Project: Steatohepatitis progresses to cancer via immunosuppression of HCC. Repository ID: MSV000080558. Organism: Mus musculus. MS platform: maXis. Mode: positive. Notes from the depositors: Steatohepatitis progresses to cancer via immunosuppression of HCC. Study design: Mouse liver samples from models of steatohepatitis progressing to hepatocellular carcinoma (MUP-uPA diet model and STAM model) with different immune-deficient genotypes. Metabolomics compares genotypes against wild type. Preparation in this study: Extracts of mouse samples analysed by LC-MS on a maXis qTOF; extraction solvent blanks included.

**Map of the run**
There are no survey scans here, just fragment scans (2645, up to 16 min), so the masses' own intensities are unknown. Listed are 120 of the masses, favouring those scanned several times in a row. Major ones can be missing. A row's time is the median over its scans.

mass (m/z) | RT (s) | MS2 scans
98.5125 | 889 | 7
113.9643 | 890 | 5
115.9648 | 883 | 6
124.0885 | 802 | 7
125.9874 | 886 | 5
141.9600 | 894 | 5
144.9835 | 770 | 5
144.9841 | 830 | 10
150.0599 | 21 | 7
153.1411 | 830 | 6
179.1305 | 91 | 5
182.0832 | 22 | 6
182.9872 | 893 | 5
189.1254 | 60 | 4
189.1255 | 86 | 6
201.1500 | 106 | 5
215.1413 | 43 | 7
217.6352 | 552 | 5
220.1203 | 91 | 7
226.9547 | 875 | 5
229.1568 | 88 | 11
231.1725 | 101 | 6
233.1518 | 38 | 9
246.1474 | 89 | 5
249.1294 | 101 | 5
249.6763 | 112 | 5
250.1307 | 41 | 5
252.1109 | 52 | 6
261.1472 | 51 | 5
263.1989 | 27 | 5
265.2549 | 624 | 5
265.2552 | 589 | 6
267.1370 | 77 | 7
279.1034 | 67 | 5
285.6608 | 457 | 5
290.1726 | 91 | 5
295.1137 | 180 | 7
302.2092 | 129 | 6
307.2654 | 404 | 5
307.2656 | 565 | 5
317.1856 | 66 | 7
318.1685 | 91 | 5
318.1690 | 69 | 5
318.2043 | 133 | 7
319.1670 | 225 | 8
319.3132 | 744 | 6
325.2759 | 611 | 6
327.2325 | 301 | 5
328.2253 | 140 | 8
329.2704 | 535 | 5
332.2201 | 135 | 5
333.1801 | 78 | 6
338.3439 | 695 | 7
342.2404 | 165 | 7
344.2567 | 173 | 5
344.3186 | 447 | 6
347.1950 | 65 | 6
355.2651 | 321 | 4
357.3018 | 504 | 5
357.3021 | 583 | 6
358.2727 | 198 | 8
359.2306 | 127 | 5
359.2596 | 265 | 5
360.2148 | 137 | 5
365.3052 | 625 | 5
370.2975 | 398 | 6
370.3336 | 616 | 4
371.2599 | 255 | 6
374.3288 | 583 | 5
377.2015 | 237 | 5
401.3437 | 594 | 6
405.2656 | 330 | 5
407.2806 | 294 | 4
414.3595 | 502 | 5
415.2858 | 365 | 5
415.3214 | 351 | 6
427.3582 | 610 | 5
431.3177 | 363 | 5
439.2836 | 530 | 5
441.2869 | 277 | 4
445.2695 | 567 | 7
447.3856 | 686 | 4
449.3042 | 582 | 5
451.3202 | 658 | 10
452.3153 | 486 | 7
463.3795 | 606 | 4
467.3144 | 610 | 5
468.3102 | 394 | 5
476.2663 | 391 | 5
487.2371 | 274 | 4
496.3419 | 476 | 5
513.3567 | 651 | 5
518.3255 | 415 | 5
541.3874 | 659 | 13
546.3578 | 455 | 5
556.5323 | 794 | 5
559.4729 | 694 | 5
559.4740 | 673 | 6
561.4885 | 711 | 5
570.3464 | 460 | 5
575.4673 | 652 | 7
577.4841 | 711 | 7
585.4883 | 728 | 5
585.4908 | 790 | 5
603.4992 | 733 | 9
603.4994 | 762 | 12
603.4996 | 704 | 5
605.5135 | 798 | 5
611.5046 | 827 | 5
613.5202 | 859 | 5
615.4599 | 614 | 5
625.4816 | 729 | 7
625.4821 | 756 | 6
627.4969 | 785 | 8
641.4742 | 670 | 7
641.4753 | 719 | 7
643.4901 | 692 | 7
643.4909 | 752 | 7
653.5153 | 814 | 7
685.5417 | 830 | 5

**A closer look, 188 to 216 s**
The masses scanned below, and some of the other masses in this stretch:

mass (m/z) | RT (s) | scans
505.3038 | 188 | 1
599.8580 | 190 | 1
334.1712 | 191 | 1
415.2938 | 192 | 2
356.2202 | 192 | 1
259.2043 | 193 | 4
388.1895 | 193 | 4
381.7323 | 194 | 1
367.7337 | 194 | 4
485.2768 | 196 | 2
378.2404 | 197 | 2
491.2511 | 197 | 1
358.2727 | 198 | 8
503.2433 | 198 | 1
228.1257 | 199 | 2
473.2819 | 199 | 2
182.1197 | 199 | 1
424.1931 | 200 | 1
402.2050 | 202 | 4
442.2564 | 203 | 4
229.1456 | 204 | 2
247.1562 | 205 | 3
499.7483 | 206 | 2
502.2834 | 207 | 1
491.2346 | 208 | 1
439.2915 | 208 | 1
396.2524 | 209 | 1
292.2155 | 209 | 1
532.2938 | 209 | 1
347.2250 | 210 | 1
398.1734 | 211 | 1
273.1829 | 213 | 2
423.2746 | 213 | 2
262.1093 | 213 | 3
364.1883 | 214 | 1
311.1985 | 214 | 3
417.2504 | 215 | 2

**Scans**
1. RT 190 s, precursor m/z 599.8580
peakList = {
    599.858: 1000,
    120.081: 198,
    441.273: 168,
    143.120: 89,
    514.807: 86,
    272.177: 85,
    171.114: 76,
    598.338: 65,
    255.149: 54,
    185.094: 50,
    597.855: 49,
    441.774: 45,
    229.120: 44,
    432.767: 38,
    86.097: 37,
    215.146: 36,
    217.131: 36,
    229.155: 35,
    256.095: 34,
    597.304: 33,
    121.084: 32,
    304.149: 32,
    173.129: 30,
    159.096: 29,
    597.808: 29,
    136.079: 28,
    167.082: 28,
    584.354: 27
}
Low-mass fragments fit 143.120 C7H15N2O+, 86.097 C5H12N+.

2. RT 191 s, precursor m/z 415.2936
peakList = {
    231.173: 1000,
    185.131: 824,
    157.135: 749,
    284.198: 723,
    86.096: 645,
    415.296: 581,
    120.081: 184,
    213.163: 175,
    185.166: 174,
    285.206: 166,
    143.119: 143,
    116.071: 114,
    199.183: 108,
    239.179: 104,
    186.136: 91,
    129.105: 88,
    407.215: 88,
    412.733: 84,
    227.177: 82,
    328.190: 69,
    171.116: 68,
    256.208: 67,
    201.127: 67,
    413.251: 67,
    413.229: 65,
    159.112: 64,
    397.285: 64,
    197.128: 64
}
Likely formula C20H38N4O5 ([M+H]+, ion C20H39N4O5+). (p = 0.97).
Annotated peaks:
86.096: C5H12N+
116.071: C5H10NO2+
120.081: C8H10N+
143.119: C7H15N2O+
157.135: C8H17N2O+
159.112: C7H15N2O2+
185.131: C9H17N2O2+
185.166: C10H21N2O+
197.128: C10H17N2O2+
199.183: C11H23N2O+
213.163: C11H21N2O2+
227.177: C12H23N2O2+
231.173: C11H23N2O3+
256.208: C18H26N+
284.198: C14H26N3O3+
285.206: C16H29O4+
328.190: C15H26N3O5+
397.285: C20H37N4O4+
415.296: C20H39N4O5+ precursor

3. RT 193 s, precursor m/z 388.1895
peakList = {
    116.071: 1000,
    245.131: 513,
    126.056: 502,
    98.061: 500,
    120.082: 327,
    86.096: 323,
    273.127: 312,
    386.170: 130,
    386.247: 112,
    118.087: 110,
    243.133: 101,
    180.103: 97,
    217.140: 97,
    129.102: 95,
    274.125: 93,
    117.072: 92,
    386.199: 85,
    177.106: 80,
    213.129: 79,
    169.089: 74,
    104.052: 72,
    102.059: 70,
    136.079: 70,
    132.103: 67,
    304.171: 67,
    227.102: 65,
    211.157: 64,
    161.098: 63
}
Likely formula C20H25N3O5 ([M+H]+, ion C20H26N3O5+). (p = 0.92). Likely class: Carboxylic acids and derivatives.
Annotated peaks:
86.096: C5H12N+
98.061: C5H8NO+
116.071: C5H10NO2+
118.087: C5H12NO2+
120.082: C8H10N+
126.056: C6H8NO2+
129.102: C6H13N2O+
132.103: C6H14NO2+
161.098: C11H13O+
180.103: C10H14NO2+
213.129: C15H17O+
227.102: C10H15N2O4+
243.133: C11H19N2O4+
245.131: C14H17N2O2+
273.127: C15H17N2O3+
274.125: C19H16NO+
Structure candidates for C20H25N3O5 [M+H]+, most likely first:
O=CN1CCCC1C(=O)NC(Cc1ccccc1)C(=O)N1CCCC1C(=O)O (in silico): 0.20
none of these: 0.80

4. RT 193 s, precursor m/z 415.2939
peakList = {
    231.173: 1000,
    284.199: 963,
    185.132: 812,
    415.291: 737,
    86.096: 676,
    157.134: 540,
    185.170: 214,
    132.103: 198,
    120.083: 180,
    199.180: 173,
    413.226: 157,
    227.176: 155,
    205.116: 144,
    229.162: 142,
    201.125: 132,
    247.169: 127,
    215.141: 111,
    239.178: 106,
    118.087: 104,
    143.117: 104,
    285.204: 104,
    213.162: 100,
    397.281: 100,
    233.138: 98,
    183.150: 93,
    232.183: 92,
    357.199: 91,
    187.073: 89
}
Likely formula C20H38N4O5 ([M+H]+, ion C20H39N4O5+). (p = 0.94). Likely class: Polypeptides.
Annotated peaks:
86.096: C5H12N+
118.087: C5H12NO2+
120.083: C8H10N+
132.103: C6H14NO2+
143.117: C7H15N2O+
157.134: C8H17N2O+
183.150: C10H19N2O+
185.132: C14H17+
187.073: C7H11N2O4+
199.180: C11H23N2O+
201.125: C9H17N2O3+
213.162: C11H21N2O2+
215.141: C10H19N2O3+
227.176: C12H23N2O2+
231.173: C11H23N2O3+
239.178: C13H23N2O2+
247.169: C11H23N2O4+
284.199: C14H26N3O3+
397.281: C20H37N4O4+
415.291: C20H39N4O5+ precursor

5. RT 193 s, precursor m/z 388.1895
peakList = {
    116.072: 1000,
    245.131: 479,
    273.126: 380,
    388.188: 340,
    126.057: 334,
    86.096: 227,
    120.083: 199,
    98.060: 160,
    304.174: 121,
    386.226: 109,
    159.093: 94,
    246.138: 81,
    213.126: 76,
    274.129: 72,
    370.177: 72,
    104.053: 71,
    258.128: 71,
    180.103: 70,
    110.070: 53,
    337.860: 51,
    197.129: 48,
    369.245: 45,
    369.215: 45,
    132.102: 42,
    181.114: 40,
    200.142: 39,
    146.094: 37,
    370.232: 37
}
Likely formula C20H25N3O5 ([M+H]+, ion C20H26N3O5+). (p = 0.96). Likely class: Carboxylic acids and derivatives.
Annotated peaks:
86.096: C5H12N+
98.060: C5H8NO+
110.070: C5H8N3+
116.072: C5H10NO2+
120.083: C8H10N+
126.057: C6H8NO2+
132.102: C6H14NO2+
159.093: C10H11N2+
180.103: C10H14NO2+
197.129: C10H17N2O2+
213.126: C10H17N2O3+
245.131: C14H17N2O2+
258.128: C19H16N+
273.126: C15H17N2O3+
370.177: C20H24N3O4+
388.188: C20H26N3O5+ precursor
Structure candidates for C20H25N3O5 [M+H]+, most likely first:
O=CN1CCCC1C(=O)NC(Cc1ccccc1)C(=O)N1CCCC1C(=O)O (in silico): 0.20
none of these: 0.80

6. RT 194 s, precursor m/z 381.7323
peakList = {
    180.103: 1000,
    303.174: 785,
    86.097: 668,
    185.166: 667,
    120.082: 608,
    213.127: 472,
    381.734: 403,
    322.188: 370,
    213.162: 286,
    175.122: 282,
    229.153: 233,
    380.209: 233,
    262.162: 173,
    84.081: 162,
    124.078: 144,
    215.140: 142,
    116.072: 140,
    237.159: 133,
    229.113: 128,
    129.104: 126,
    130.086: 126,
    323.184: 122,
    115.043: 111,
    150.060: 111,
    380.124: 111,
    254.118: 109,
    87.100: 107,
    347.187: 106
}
Low-mass fragments fit 124.078 C7H10NO+, 116.072 C5H10NO2+, 86.097 C5H12N+, 84.081 C5H10N+.

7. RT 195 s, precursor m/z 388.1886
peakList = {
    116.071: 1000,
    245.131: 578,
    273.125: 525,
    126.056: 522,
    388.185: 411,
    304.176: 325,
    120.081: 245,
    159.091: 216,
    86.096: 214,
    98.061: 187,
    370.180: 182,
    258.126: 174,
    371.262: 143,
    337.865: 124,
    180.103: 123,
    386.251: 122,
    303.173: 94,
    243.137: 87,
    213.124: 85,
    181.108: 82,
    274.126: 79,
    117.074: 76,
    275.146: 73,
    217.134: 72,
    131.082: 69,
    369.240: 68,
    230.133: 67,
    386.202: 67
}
Likely formula C20H25N3O5 ([M+H]+, ion C20H26N3O5+). (p = 0.95).
Annotated peaks:
86.096: C5H12N+
98.061: C5H8NO+
116.071: C5H10NO2+
120.081: C8H10N+
126.056: C6H8NO2+
131.082: C5H11N2O2+
159.091: C10H11N2+
180.103: C10H14NO2+
181.108: C7H17O5+
213.124: C10H17N2O3+
217.134: C13H17N2O+
243.137: C11H19N2O4+
245.131: C14H17N2O2+
258.126: C14H16N3O2+
273.125: C15H17N2O3+
303.173: C17H23N2O3+
370.180: C20H24N3O4+
388.185: C20H26N3O5+ precursor
Structure candidates for C20H25N3O5 [M+H]+, most likely first:
O=CN1CCCC1C(=O)NC(Cc1ccccc1)C(=O)N1CCCC1C(=O)O (in silico): 0.20
none of these: 0.80

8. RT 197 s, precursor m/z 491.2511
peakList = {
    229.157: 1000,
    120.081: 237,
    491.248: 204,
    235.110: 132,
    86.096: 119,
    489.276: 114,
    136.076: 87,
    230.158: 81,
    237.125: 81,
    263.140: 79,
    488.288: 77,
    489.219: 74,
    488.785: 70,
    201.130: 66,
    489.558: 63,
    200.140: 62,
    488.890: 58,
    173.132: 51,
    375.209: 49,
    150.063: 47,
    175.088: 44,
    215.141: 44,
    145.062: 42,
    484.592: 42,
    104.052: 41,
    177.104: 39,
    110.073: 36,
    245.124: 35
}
Likely formula C24H34N4O7 ([M+H]+, ion C24H35N4O7+). A better scan would help confirm this. (p = 0.82).
Annotated peaks:
86.096: C5H12N+
104.052: C7H6N+
120.081: C8H10N+
136.076: C8H10NO+
145.062: C5H9N2O3+
173.132: C13H17+
175.088: C10H11N2O+
200.140: C9H18N3O2+
201.130: C14H17O+
215.141: C10H19N2O3+
229.157: C11H21N2O3+
235.110: C12H15N2O3+
237.125: C12H17N2O3+
263.140: C14H19N2O3+
375.209: C19H27N4O4+
491.248: C24H35N4O7+ precursor
Structure candidates for C24H34N4O7 [M+H]+, most likely first:
CCC(C)C(NC(=O)C1CCCN1C(=O)C(Cc1ccccc1)NC(=O)C(N)CC(=O)O)C(=O)O (in silico): 0.12
CC(C)CC(NC(=O)C1CCCN1C(=O)C(Cc1ccccc1)NC(=O)C(N)CC(=O)O)C(=O)O (in silico): 0.05
none of these: 0.83

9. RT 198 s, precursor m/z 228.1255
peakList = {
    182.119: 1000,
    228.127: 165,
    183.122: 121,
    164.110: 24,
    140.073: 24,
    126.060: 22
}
Likely formula C11H17NO4 ([M+H]+, ion C11H18NO4+). (p = 0.97).
Annotated peaks:
182.119: C10H16NO2+
228.127: C11H18NO4+ precursor
Structure candidates for C11H17NO4 [M+H]+, most likely first:
2-(2,6-dioxopiperidin-1-yl)-4-methylpentanoic acid, CC(C)CC(C(=O)O)N1C(=O)CCCC1=O: 0.14
2-(2,6-dioxopiperidin-1-yl)-3-methylpentanoic acid, CCC(C)C(C(=O)O)N1C(=O)CCCC1=O: 0.14
2-(2,6-dioxopiperidin-1-yl)hexanoic acid, CCCCC(C(=O)O)N1C(=O)CCCC1=O: 0.08
none of these: 0.64

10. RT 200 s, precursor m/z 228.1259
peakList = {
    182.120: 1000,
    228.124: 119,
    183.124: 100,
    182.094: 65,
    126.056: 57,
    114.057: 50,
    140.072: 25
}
Likely formula C11H17NO4 ([M+H]+, ion C11H18NO4+). (p = 0.97). Likely class: Carboxylic acids and derivatives.
Annotated peaks:
114.057: C5H8NO2+
126.056: C6H8NO2+
182.120: C10H16NO2+
228.124: C11H18NO4+ precursor
Structure candidates for C11H17NO4 [M+H]+, most likely first:
2-(2,6-dioxopiperidin-1-yl)-4-methylpentanoic acid, CC(C)CC(C(=O)O)N1C(=O)CCCC1=O: 0.14
2-(2,6-dioxopiperidin-1-yl)-3-methylpentanoic acid, CCC(C)C(C(=O)O)N1C(=O)CCCC1=O: 0.14
2-(2,6-dioxopiperidin-1-yl)hexanoic acid, CCCCC(C(=O)O)N1C(=O)CCCC1=O: 0.08
none of these: 0.64

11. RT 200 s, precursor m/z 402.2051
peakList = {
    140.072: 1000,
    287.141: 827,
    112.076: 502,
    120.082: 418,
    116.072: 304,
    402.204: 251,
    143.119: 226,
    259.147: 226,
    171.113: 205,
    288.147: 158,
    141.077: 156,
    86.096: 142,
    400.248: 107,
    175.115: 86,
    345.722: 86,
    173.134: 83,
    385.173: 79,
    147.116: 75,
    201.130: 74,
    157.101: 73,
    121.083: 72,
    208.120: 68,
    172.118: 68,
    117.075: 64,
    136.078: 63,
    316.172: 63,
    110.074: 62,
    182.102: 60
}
Likely formula C21H27N3O5 ([M+H]+, ion C21H28N3O5+). (p = 0.95). Likely class: Polypeptides.
Annotated peaks:
86.096: C5H12N+
112.076: C6H10NO+
116.072: C5H10NO2+
120.082: C8H10N+
136.078: C8H10NO+
140.072: C7H10NO2+
143.119: C7H15N2O+
147.116: C11H15+
157.101: C12H13+
171.113: C8H15N2O2+
173.134: C13H17+
182.102: C6H16NO5+
201.130: C14H17O+
208.120: C8H18NO5+
259.147: C15H19N2O2+
287.141: C16H19N2O3+
402.204: C21H28N3O5+ precursor
Structure candidates for C21H27N3O5 [M+H]+, most likely first:
CC(=O)N1CCCC1C(=O)NC(Cc1ccccc1)C(=O)N1CCCC1C(=O)O (in silico): 0.19
none of these: 0.81

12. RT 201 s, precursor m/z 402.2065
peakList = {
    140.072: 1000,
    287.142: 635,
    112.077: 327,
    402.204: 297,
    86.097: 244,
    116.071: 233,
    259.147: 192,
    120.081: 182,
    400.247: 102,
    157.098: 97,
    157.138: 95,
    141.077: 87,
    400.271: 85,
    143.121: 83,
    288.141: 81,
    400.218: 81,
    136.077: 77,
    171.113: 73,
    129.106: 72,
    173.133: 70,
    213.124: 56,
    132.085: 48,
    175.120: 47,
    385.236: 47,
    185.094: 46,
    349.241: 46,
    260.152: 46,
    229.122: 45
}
Likely formula C21H27N3O5 ([M+H]+, ion C21H28N3O5+). (p = 0.94). Likely class: Polypeptides.
Annotated peaks:
86.097: C5H12N+
112.077: C6H10NO+
116.071: C5H10NO2+
120.081: C8H10N+
136.077: C8H10NO+
140.072: C7H10NO2+
157.098: C7H13N2O2+
171.113: C8H15N2O2+
173.133: C13H17+
185.094: C8H13N2O3+
213.124: C10H17N2O3+
259.147: C15H19N2O2+
287.142: C16H19N2O3+
288.141: C20H18NO+
402.204: C21H28N3O5+ precursor
Structure candidates for C21H27N3O5 [M+H]+, most likely first:
CC(=O)N1CCCC1C(=O)NC(Cc1ccccc1)C(=O)N1CCCC1C(=O)O (in silico): 0.23
none of these: 0.77

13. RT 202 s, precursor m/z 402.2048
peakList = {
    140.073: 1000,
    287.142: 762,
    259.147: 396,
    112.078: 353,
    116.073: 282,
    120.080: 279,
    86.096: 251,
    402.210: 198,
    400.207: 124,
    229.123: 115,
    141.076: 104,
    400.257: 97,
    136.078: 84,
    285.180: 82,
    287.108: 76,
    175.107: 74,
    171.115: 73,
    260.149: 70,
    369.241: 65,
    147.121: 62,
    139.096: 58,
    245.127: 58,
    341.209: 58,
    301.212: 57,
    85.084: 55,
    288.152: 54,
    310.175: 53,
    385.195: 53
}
Likely formula C21H27N3O5 ([M+H]+, ion C21H28N3O5+). (p = 0.94). Likely class: Polypeptides.
Annotated peaks:
86.096: C5H12N+
112.078: C6H10NO+
116.073: C5H10NO2+
120.080: C8H10N+
136.078: C8H10NO+
140.073: C7H10NO2+
171.115: C8H15N2O2+
229.123: C15H17O2+
259.147: C15H19N2O2+
287.108: C20H15O2+
287.142: C16H19N2O3+
288.152: C19H18N3+
310.175: C15H24N3O4+
Structure candidates for C21H27N3O5 [M+H]+, most likely first:
CC(=O)N1CCCC1C(=O)NC(Cc1ccccc1)C(=O)N1CCCC1C(=O)O (in silico): 0.23
none of these: 0.77

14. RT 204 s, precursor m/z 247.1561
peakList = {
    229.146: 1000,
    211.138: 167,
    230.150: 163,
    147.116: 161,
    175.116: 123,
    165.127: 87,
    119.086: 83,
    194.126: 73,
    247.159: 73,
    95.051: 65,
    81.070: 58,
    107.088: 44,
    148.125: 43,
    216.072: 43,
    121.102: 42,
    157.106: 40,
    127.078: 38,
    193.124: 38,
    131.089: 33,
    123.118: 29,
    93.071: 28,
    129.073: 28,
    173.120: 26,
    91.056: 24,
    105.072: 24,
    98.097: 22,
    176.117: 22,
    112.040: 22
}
Likely formula C12H22O5 ([M+H]+, ion C12H23O5+). (p = 0.95).
Annotated peaks:
81.070: C6H9+
95.051: C6H7O+
107.088: C8H11+
119.086: C9H11+
121.102: C9H13+
165.127: C11H17O+
229.146: C12H21O4+

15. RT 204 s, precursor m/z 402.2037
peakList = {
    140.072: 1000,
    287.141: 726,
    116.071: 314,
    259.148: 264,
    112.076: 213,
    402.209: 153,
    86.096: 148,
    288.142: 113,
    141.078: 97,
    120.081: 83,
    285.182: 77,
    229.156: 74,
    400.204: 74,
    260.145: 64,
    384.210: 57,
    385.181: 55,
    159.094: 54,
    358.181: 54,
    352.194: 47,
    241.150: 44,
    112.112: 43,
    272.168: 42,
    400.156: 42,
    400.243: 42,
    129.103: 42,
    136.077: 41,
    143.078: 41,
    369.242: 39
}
Likely formula C21H27N3O5 ([M+H]+, ion C21H28N3O5+). (p = 0.95). Likely class: Polypeptides.
Annotated peaks:
86.096: C5H12N+
112.076: C6H10NO+
112.112: C7H14N+
116.071: C5H10NO2+
120.081: C8H10N+
129.103: C6H13N2O+
136.077: C8H10NO+
140.072: C7H10NO2+
159.094: C10H11N2+
229.156: C11H21N2O3+
260.145: C19H18N+
272.168: C17H22NO2+
287.141: C16H19N2O3+
358.181: C19H24N3O4+
385.181: C21H25N2O5+
402.209: C21H28N3O5+ precursor
Structure candidates for C21H27N3O5 [M+H]+, most likely first:
CC(=O)N1CCCC1C(=O)NC(Cc1ccccc1)C(=O)N1CCCC1C(=O)O (in silico): 0.23
none of these: 0.77

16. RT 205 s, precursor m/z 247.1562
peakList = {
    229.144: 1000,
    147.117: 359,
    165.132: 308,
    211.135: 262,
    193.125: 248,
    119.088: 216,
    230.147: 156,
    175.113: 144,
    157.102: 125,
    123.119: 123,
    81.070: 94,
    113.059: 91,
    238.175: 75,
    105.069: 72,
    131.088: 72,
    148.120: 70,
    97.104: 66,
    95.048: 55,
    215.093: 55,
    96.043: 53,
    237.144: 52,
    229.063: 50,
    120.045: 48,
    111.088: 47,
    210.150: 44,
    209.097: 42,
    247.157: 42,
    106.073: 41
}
Likely formula C12H22O5 ([M+H]+, ion C12H23O5+). (p = 0.95).
Annotated peaks:
81.070: C6H9+
95.048: C6H7O+
105.069: C8H9+
113.059: C6H9O2+
123.119: C9H15+
131.088: C10H11+
147.117: C11H15+
157.102: C12H13+
175.113: C12H15O+
193.125: C12H17O2+
211.135: C12H19O3+
229.144: C12H21O4+
247.157: C12H23O5+ precursor

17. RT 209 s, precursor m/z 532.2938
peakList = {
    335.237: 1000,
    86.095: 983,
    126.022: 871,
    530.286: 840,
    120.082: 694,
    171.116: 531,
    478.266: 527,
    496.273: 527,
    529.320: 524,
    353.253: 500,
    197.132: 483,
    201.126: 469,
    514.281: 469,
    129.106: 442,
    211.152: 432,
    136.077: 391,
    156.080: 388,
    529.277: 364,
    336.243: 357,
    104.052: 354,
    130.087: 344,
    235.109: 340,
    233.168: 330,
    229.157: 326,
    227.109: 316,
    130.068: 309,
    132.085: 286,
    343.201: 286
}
Composition C26H46NO8S+; not identified further. A better scan would help confirm this. (p = 0.93).
Annotated peaks:
104.052: C4H10NS+
120.082: C8H10N+
126.022: C2H8NO3S+
130.087: C6H12NO2+
132.085: C6H14NS+
136.077: C8H10NO+
156.080: C11H10N+
197.132: C15H17+
211.152: C13H23S+
335.237: C24H31O+
478.266: C26H40NO5S+
496.273: C26H42NO6S+
Structure candidates for C26H45NO8S [M+H]+, most likely first:
CC(CCC(=O)NCCS(=O)(=O)O)C1CCC2C3C(O)CC4C(O)C(O)CCC4(C)C3CC(O)C12C: 0.12
CC(CCC(=O)NCCS(=O)(=O)O)C1CCC2(O)C3C(O)CC4CC(O)CC(O)C4(C)C3CCC12C: 0.10
CC(CCC(=O)NCCS(=O)(=O)O)C1CCC2C3C(O)C(O)C4CC(O)CCC4(C)C3CC(O)C12C (in silico): 0.03
none of these: 0.75

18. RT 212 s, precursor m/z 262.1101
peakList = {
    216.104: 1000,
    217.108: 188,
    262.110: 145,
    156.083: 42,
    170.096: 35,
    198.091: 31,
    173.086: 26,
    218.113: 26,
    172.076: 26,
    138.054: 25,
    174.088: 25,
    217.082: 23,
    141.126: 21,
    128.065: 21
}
Likely formula C14H15NO4 ([M+H]+, ion C14H16NO4+). (p = 0.94).
Annotated peaks:
156.083: C11H10N+
216.104: C13H14NO2+
262.110: C14H16NO4+ precursor

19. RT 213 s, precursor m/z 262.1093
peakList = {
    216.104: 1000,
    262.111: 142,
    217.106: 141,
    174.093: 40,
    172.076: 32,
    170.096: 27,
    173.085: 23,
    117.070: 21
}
Likely formula C14H15NO4 ([M+H]+, ion C14H16NO4+). (p = 0.96).
Annotated peaks:
216.104: C13H14NO2+
262.111: C14H16NO4+ precursor

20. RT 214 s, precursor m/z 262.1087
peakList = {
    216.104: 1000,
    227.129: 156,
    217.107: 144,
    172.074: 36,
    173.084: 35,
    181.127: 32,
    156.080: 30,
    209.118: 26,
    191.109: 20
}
Likely formula C14H15NO4 ([M+H]+, ion C14H16NO4+). (p = 0.94).
Annotated peaks:
216.104: C13H14NO2+

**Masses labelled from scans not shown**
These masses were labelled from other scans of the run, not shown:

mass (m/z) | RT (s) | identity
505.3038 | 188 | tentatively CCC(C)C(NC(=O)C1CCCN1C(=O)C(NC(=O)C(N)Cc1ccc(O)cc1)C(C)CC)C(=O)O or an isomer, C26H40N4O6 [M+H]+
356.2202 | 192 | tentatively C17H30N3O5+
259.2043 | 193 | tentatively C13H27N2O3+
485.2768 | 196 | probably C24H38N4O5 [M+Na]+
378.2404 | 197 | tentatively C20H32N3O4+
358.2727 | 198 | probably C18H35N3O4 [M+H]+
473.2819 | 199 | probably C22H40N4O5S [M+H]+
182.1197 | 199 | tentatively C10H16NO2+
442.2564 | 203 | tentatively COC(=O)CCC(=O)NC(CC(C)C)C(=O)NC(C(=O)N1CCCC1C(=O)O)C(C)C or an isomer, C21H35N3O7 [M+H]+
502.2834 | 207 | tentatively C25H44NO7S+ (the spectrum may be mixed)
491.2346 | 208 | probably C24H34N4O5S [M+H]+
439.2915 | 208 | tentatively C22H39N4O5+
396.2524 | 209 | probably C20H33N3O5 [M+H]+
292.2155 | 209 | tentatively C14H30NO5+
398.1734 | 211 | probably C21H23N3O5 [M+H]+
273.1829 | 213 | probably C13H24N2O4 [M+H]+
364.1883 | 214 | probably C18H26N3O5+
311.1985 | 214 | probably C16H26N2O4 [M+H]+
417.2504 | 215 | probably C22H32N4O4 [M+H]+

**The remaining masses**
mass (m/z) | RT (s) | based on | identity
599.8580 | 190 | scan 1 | unknown
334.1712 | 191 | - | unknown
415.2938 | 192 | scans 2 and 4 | probably C20H38N4O5 [M+H]+
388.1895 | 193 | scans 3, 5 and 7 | probably C20H25N3O5 [M+H]+
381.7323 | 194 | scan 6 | unknown
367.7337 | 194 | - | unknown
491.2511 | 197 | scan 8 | probably C24H34N4O7 [M+H]+
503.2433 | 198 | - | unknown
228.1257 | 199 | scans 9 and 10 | probably C11H17NO4 [M+H]+
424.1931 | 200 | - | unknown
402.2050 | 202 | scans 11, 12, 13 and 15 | probably C21H27N3O5 [M+H]+
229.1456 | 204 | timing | probably [M+H-H2O]+ of the molecule that gives 247.1562 (C12H22O5)
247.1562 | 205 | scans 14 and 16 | probably C12H22O5 [M+H]+
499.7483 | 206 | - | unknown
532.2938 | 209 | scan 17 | probably C26H46NO8S+
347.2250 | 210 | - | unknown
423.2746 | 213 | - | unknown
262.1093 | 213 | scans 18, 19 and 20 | probably C14H15NO4 [M+H]+

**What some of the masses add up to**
- At 205 s, 2 masses probably come from one molecule, C12H22O5: 247.1562 [M+H]+ and 229.1456 [M+H-H2O]+.